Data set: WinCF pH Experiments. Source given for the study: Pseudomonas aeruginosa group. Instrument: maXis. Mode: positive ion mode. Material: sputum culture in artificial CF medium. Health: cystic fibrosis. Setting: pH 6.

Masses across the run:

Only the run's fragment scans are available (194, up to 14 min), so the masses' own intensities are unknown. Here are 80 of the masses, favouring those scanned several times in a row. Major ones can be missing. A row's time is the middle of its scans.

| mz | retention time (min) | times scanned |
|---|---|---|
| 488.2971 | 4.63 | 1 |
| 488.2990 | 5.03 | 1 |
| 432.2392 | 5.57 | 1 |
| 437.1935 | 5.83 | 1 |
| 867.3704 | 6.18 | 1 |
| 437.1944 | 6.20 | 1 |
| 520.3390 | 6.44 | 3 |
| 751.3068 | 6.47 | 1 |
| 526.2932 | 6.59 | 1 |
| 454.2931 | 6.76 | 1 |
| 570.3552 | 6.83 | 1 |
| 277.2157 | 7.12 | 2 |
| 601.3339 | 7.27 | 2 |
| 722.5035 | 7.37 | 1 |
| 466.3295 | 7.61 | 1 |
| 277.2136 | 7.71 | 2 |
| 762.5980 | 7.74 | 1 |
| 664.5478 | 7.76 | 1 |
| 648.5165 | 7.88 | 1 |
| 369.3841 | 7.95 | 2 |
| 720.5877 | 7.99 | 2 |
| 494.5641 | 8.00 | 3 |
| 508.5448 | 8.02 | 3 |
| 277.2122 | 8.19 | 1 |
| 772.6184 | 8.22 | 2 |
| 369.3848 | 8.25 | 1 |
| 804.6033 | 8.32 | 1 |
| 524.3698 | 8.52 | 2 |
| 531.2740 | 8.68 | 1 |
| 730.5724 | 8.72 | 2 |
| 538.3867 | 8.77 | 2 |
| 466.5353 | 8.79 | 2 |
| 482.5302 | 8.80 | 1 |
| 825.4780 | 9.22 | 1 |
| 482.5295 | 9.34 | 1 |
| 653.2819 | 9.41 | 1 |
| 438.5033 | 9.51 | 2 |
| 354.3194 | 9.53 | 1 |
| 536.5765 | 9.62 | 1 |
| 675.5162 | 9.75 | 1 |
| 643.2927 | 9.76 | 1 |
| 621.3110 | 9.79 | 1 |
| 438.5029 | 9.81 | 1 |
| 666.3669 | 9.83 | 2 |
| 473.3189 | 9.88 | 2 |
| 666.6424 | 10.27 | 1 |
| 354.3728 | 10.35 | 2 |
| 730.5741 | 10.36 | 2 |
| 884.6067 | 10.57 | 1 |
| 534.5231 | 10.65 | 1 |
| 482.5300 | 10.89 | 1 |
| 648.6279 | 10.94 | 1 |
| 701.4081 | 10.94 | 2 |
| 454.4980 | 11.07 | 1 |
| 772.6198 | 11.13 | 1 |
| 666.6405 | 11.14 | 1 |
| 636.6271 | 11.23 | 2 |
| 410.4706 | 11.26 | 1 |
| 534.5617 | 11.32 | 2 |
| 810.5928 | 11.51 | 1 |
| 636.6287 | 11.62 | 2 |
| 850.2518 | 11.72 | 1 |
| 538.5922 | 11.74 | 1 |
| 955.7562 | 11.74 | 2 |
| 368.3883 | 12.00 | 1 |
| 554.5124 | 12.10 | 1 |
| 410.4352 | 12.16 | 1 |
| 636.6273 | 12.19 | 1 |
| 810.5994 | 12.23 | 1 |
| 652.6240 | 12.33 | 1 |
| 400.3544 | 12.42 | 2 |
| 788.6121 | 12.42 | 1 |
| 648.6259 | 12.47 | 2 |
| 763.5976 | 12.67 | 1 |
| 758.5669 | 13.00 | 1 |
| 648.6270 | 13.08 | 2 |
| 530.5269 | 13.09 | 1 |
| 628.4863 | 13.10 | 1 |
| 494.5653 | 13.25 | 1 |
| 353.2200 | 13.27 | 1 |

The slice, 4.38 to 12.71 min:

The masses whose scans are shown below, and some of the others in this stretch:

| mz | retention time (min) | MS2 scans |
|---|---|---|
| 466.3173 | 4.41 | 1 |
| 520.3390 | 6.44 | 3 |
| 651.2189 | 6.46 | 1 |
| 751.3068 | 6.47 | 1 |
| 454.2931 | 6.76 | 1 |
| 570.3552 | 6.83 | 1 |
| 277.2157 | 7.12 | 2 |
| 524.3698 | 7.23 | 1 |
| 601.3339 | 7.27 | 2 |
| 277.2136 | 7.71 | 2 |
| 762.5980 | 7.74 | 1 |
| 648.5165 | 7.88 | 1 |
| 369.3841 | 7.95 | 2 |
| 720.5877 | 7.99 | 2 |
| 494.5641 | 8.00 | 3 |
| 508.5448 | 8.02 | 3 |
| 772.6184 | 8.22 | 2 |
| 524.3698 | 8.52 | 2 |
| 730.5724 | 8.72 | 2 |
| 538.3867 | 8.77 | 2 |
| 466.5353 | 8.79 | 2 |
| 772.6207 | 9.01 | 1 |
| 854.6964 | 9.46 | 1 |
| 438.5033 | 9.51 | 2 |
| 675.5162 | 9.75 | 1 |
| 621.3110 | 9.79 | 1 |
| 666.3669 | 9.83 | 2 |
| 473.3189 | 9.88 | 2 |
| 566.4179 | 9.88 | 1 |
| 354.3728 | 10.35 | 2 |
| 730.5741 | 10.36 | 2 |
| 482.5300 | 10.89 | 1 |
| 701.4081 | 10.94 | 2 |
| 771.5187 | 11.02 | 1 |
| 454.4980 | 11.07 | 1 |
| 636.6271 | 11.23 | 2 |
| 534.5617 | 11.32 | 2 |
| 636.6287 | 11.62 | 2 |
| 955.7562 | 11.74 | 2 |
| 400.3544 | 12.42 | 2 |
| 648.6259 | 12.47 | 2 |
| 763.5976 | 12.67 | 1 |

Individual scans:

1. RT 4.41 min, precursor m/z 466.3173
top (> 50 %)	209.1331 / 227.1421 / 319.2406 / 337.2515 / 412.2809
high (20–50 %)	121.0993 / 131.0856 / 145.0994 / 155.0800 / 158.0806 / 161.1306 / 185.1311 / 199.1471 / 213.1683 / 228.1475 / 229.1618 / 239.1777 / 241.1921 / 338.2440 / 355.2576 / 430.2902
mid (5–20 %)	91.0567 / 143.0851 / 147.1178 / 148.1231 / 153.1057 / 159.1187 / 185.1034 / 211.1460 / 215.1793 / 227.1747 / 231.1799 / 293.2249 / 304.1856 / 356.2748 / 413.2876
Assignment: Tentative: glycocholic acid (C26H43NO6, [M+H]+), CC(CCC(=O)NCC(=O)O)C1CCC2C3C(O)CC4CC(O)CCC4(C)C3CC(O)C12C, or a close isomer. Alternative with the same formula: glycohyocholic acid (CC(CCC(=O)NCC(=O)O)C1CCC2C3C(O)C(O)C4CC(O)CCC4(C)C3CCC12C).
Peak assignments: 412.2809 C23H40O6+•; 337.2515 C24H33O+; 319.2406 C24H31+; 239.1777 C18H23+; 227.1421 C16H19O+; 215.1793 C16H23+; 209.1331 C16H17+; 199.1471 C15H19+; 185.1311 C14H17+; 158.0806 C7H12NO3+; 143.0851 C11H11+; 131.0856 C10H11+

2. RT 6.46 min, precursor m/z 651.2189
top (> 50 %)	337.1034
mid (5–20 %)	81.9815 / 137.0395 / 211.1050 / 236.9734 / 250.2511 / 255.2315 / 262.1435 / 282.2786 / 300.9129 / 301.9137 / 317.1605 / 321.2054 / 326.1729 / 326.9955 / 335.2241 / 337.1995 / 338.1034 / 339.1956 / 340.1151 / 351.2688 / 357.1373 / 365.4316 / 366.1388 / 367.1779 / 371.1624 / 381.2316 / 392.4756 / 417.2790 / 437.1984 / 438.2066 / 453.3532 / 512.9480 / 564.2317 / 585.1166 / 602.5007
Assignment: Best ion formula, uncertain: C36H36NaO10+. This ion alone may not settle the call.

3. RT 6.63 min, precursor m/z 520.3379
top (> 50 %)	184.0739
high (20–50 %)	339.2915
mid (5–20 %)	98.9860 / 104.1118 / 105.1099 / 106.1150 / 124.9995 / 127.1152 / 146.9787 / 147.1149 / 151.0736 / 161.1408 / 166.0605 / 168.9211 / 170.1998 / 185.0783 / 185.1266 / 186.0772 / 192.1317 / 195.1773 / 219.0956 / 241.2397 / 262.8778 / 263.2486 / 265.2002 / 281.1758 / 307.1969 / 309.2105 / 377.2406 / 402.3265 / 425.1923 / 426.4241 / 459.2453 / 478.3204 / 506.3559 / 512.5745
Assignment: The ion is C26H51NO7P+.
Peak assignments: 339.2915 C24H37N+•; 281.1758 C16H25O4+; 124.9995 C2H6O4P+

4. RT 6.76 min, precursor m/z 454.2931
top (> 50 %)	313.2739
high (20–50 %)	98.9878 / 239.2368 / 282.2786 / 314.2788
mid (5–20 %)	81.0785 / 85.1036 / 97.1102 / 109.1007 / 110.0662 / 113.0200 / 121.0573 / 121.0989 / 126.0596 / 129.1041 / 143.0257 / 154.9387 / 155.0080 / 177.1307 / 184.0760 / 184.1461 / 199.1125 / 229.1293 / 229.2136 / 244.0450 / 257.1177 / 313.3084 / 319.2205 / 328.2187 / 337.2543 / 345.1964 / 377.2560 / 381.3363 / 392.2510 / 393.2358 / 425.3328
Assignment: Best ion formula, uncertain: C21H45NO7P+.

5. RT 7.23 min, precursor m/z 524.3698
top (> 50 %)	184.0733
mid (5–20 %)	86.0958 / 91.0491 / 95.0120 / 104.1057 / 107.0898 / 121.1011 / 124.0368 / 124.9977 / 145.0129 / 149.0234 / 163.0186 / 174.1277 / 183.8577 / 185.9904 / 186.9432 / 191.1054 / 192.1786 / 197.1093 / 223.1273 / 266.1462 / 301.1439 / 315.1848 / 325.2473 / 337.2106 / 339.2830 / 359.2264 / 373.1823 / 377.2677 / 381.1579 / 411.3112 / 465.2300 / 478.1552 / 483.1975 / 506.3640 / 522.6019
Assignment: Level 3: LPC 18:0 | C26H54NO7P | [M+H]+.
Peak assignments: 377.2677 C23H37O4+; 191.1054 C12H15O2+; 174.1277 C12H16N+; 149.0234 C8H5O3+; 121.1011 C9H13+; 95.0120 C5H3O2+; 86.0958 C5H12N+

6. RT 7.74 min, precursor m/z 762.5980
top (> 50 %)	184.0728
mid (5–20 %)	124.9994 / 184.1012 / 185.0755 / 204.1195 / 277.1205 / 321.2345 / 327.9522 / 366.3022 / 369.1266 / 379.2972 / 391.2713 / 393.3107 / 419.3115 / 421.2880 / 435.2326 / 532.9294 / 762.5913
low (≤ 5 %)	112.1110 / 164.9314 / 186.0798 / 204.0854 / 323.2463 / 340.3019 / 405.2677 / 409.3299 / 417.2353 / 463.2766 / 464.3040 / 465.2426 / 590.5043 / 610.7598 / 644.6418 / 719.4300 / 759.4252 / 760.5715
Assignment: Lipid: PC 34:0 (C42H84NO8P, [M+H]+).
Peak assignments: 762.5913 precursor; 409.3299 C25H45O4+; 393.3107 C21H46O4P+; 366.3022 C22H40NO3+; 204.0854 C8H14NO5+; 124.9994 C2H6O4P+; 112.1110 C7H14N+

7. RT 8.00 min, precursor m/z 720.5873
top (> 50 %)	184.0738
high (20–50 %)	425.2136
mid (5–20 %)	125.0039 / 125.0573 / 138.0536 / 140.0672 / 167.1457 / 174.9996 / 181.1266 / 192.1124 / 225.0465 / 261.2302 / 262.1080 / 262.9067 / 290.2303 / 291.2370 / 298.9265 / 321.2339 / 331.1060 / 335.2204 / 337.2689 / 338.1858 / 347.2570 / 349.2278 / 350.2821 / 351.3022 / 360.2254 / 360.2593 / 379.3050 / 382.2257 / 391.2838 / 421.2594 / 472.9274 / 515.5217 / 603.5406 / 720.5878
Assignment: ether phosphatidylcholine; PC O-32:0; C40H82NO7P; [M+H]+.
Peak assignments: 720.5878 precursor; 391.2838 C24H39O4+; 347.2570 C22H35O3+; 338.1858 C18H29NO3P+; 335.2204 C20H31O4+; 290.2303 C15H32NO4+; 174.9996 C2H8O7P+

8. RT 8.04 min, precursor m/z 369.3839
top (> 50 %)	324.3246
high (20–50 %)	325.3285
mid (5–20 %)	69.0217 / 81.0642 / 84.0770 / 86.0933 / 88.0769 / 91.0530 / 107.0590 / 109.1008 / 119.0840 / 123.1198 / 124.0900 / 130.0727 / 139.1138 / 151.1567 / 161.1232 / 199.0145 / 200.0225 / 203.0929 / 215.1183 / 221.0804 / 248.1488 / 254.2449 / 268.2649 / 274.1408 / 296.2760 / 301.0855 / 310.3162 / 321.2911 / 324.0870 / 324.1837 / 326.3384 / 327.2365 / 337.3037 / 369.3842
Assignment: The ion is C23H49N2O+.
Peak assignments: 369.3842 precursor; 324.3246 C21H42NO+ (loss of C2H7N); 268.2649 C17H34NO+ (loss of C6H15N); 109.1008 C8H13+

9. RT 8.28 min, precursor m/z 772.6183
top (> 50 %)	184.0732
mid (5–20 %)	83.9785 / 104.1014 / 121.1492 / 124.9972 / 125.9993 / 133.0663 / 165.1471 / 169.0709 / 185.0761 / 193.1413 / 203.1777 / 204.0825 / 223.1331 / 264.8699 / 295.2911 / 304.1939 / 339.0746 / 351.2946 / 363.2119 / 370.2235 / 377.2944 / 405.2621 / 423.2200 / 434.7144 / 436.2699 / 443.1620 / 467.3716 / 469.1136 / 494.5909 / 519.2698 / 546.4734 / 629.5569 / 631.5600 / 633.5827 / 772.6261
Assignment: [M+H]+ of PC O-36:2, C44H86NO7P (rule-based lipid annotation).
Peak assignments: 772.6261 precursor; 633.5827 C41H77O4+ (loss of C3H10NO3P); 223.1331 C13H19O3+

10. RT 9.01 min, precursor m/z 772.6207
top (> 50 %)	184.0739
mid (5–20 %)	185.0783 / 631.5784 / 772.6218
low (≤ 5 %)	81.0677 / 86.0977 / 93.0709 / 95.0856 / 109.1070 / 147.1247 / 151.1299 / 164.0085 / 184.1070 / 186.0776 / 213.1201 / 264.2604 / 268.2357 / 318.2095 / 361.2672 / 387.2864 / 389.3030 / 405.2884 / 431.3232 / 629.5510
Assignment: ether phosphatidylcholine; PC O-36:2; C44H86NO7P; [M+H]+.
Peak assignments: 772.6218 precursor; 631.5784 C38H80O4P+ (loss of C6H7NO3)

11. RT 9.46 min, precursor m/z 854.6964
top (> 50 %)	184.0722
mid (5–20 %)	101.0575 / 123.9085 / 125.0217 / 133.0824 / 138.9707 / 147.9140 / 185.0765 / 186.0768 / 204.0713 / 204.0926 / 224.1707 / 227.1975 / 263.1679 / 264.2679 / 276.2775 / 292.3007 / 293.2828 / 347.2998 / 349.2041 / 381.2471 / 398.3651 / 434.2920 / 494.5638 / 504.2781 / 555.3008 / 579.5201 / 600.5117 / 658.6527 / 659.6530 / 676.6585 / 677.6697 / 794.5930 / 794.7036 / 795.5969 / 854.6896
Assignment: ether phosphatidylcholine; PC O-42:3; C50H96NO7P; [M+H]+.
Peak assignments: 854.6896 precursor; 676.6585 C44H86NO3+ (loss of C6H11O4P); 600.5117 C35H71NO4P+; 494.5638 C34H72N+; 293.2828 C20H37O+; 292.3007 C20H38N+; 264.2679 C18H34N+

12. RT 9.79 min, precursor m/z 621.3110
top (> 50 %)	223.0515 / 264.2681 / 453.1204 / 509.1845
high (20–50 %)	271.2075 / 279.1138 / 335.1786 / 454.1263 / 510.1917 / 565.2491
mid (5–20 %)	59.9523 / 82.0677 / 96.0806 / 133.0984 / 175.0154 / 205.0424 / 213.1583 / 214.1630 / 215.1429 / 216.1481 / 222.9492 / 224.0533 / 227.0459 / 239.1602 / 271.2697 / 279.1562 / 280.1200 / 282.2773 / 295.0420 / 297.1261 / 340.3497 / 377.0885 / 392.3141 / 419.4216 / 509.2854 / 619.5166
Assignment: Ion C33H51O7P2+, likely [M+H]+ of C33H50O7P2; structure open.
Ranked candidates for C33H50O7P2 [M+H]+: CC(C)(C)c1ccc(OP2OCC3(CO2)COP(=O)(Oc2ccc(C(C)(C)C)cc2C(C)(C)C)OC3)c(C(C)(C)C)c1 (34%); none of these (66%)
Peak assignments: 565.2491 C29H43O7P2+ (loss of C4H8); 510.1917 C25H36O7P2+•; 509.1845 C25H35O7P2+ (loss of C8H16); 453.1204 C21H27O7P2+ (loss of C12H24); 377.0885 C15H23O7P2+; 279.1138 C15H20O3P+; 227.0459 C10H12O4P+; 223.0515 C11H12O3P+; 215.1429 C15H19O+; 175.0154 C6H8O4P+

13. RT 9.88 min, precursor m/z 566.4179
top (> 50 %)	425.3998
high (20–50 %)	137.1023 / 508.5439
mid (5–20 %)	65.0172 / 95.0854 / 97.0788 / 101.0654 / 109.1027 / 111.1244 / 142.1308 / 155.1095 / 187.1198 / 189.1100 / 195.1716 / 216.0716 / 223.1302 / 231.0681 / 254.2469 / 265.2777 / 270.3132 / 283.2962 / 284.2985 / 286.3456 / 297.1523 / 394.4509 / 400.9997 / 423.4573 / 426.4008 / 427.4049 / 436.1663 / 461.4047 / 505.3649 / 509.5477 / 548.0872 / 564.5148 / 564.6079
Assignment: LPE 24:0, C29H60NO7P, [M+H]+; lysophosphatidylethanolamine by its class-specific fragments.
Peak assignments: 505.3649 C27H54O6P+ (loss of C2H7NO); 425.3998 C27H53O3+ (loss of C2H8NO4P); 254.2469 C16H32NO+; 95.0854 C7H11+

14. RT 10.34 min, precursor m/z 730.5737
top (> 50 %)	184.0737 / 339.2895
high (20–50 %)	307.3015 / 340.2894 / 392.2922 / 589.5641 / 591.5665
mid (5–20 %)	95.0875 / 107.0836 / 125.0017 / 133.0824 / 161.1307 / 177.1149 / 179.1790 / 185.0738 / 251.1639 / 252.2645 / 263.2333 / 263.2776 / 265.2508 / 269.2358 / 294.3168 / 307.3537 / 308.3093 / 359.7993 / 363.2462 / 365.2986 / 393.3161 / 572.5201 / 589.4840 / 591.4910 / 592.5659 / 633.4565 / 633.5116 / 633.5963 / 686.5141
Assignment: The ion is C41H81NO7P+.
Peak assignments: 686.5141 C38H73NO7P+ (loss of C3H8); 592.5659 C38H74NO3+ (loss of C3H7O4P); 591.5665 C39H75O3+ (loss of C2H6NO4P); 589.5641 C36H78O3P+ (loss of C5H3NO4); 393.3161 C28H41O+; 339.2895 C21H39O3+; 294.3168 C20H40N+; 265.2508 C18H33O+; 251.1639 C15H23O3+; 179.1790 C13H23+

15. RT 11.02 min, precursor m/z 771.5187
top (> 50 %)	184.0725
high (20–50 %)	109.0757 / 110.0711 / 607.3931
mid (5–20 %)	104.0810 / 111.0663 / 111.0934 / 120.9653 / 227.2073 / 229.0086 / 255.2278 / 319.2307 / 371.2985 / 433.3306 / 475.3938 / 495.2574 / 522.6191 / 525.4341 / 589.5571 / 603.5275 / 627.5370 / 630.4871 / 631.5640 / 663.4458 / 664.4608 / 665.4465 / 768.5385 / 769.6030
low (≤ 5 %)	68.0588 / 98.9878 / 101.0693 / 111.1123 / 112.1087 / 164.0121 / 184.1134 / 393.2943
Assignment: Low-mass fragments fit 109.0757 C6H9N2+, 104.0810 C3H10N3O+.

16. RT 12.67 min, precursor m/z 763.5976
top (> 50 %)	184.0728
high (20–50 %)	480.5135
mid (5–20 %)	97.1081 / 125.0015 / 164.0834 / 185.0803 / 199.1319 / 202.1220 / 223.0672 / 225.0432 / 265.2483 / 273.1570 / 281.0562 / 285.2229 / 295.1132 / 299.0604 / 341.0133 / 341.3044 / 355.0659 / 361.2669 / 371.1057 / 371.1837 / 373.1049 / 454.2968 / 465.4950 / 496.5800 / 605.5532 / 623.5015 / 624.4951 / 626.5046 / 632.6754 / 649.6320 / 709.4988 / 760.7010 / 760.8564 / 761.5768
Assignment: Likely the lipid PC 33:1 (C41H80NO8P, [M+NH4]+).
Peak assignments: 624.4951 C33H71NO7P+ (loss of C8H13NO); 623.5015 C34H72O7P+ (loss of C7H12N2O); 480.5135 C32H66NO+; 341.3044 C21H41O3+; 273.1570 C9H26N2O5P+; 202.1220 C13H16NO+; 199.1319 C11H19O3+; 185.0803 C9H13O4+

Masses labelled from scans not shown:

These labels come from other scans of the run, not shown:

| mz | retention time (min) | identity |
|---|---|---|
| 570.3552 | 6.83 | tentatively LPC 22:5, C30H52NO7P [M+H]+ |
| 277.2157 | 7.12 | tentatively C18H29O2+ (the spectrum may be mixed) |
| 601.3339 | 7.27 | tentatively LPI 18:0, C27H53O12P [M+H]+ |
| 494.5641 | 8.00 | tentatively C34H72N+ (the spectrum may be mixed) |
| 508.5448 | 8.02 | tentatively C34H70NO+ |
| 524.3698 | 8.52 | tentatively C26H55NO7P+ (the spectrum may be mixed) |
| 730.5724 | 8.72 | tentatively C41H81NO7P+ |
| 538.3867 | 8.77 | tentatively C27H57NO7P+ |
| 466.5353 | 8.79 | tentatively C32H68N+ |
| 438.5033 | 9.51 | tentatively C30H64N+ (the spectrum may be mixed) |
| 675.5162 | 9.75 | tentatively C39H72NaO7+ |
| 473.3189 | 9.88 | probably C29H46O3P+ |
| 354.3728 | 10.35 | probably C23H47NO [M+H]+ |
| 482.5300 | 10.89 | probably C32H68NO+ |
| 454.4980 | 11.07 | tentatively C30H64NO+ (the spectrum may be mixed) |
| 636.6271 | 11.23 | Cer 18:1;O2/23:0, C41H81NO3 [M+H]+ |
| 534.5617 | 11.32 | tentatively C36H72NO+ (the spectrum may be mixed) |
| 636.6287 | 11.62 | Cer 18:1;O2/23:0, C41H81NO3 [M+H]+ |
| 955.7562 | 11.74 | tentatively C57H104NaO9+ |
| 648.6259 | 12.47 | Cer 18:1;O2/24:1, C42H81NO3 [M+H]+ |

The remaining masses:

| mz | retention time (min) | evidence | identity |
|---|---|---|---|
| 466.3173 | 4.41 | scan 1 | tentatively glycocholic acid or an isomer, C26H43NO6 [M+H]+ |
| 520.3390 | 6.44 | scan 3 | C26H51NO7P+ |
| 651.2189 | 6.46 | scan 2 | tentatively C36H36NaO10+ |
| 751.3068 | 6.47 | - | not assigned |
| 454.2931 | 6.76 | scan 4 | tentatively C21H45NO7P+ |
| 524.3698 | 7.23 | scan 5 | LPC 18:0, C26H54NO7P [M+H]+ |
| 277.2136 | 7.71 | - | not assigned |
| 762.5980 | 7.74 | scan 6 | PC 34:0, C42H84NO8P [M+H]+ |
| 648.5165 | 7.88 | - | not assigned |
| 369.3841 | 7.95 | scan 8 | C23H49N2O+ |
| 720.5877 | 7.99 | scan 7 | PC O-32:0, C40H82NO7P [M+H]+ |
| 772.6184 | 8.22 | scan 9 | PC O-36:2, C44H86NO7P [M+H]+ |
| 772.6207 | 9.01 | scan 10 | PC O-36:2, C44H86NO7P [M+H]+ |
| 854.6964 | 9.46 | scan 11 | PC O-42:3, C50H96NO7P [M+H]+ |
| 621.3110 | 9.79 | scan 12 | probably C33H50O7P2 [M+H]+ |
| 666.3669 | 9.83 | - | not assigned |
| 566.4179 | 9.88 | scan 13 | LPE 24:0, C29H60NO7P [M+H]+ |
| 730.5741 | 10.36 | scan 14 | C41H81NO7P+ |
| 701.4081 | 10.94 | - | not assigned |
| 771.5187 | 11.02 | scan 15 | not assigned |
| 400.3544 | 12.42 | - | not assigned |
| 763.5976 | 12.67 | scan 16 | likely PC 33:1, C41H80NO8P [M+NH4]+ |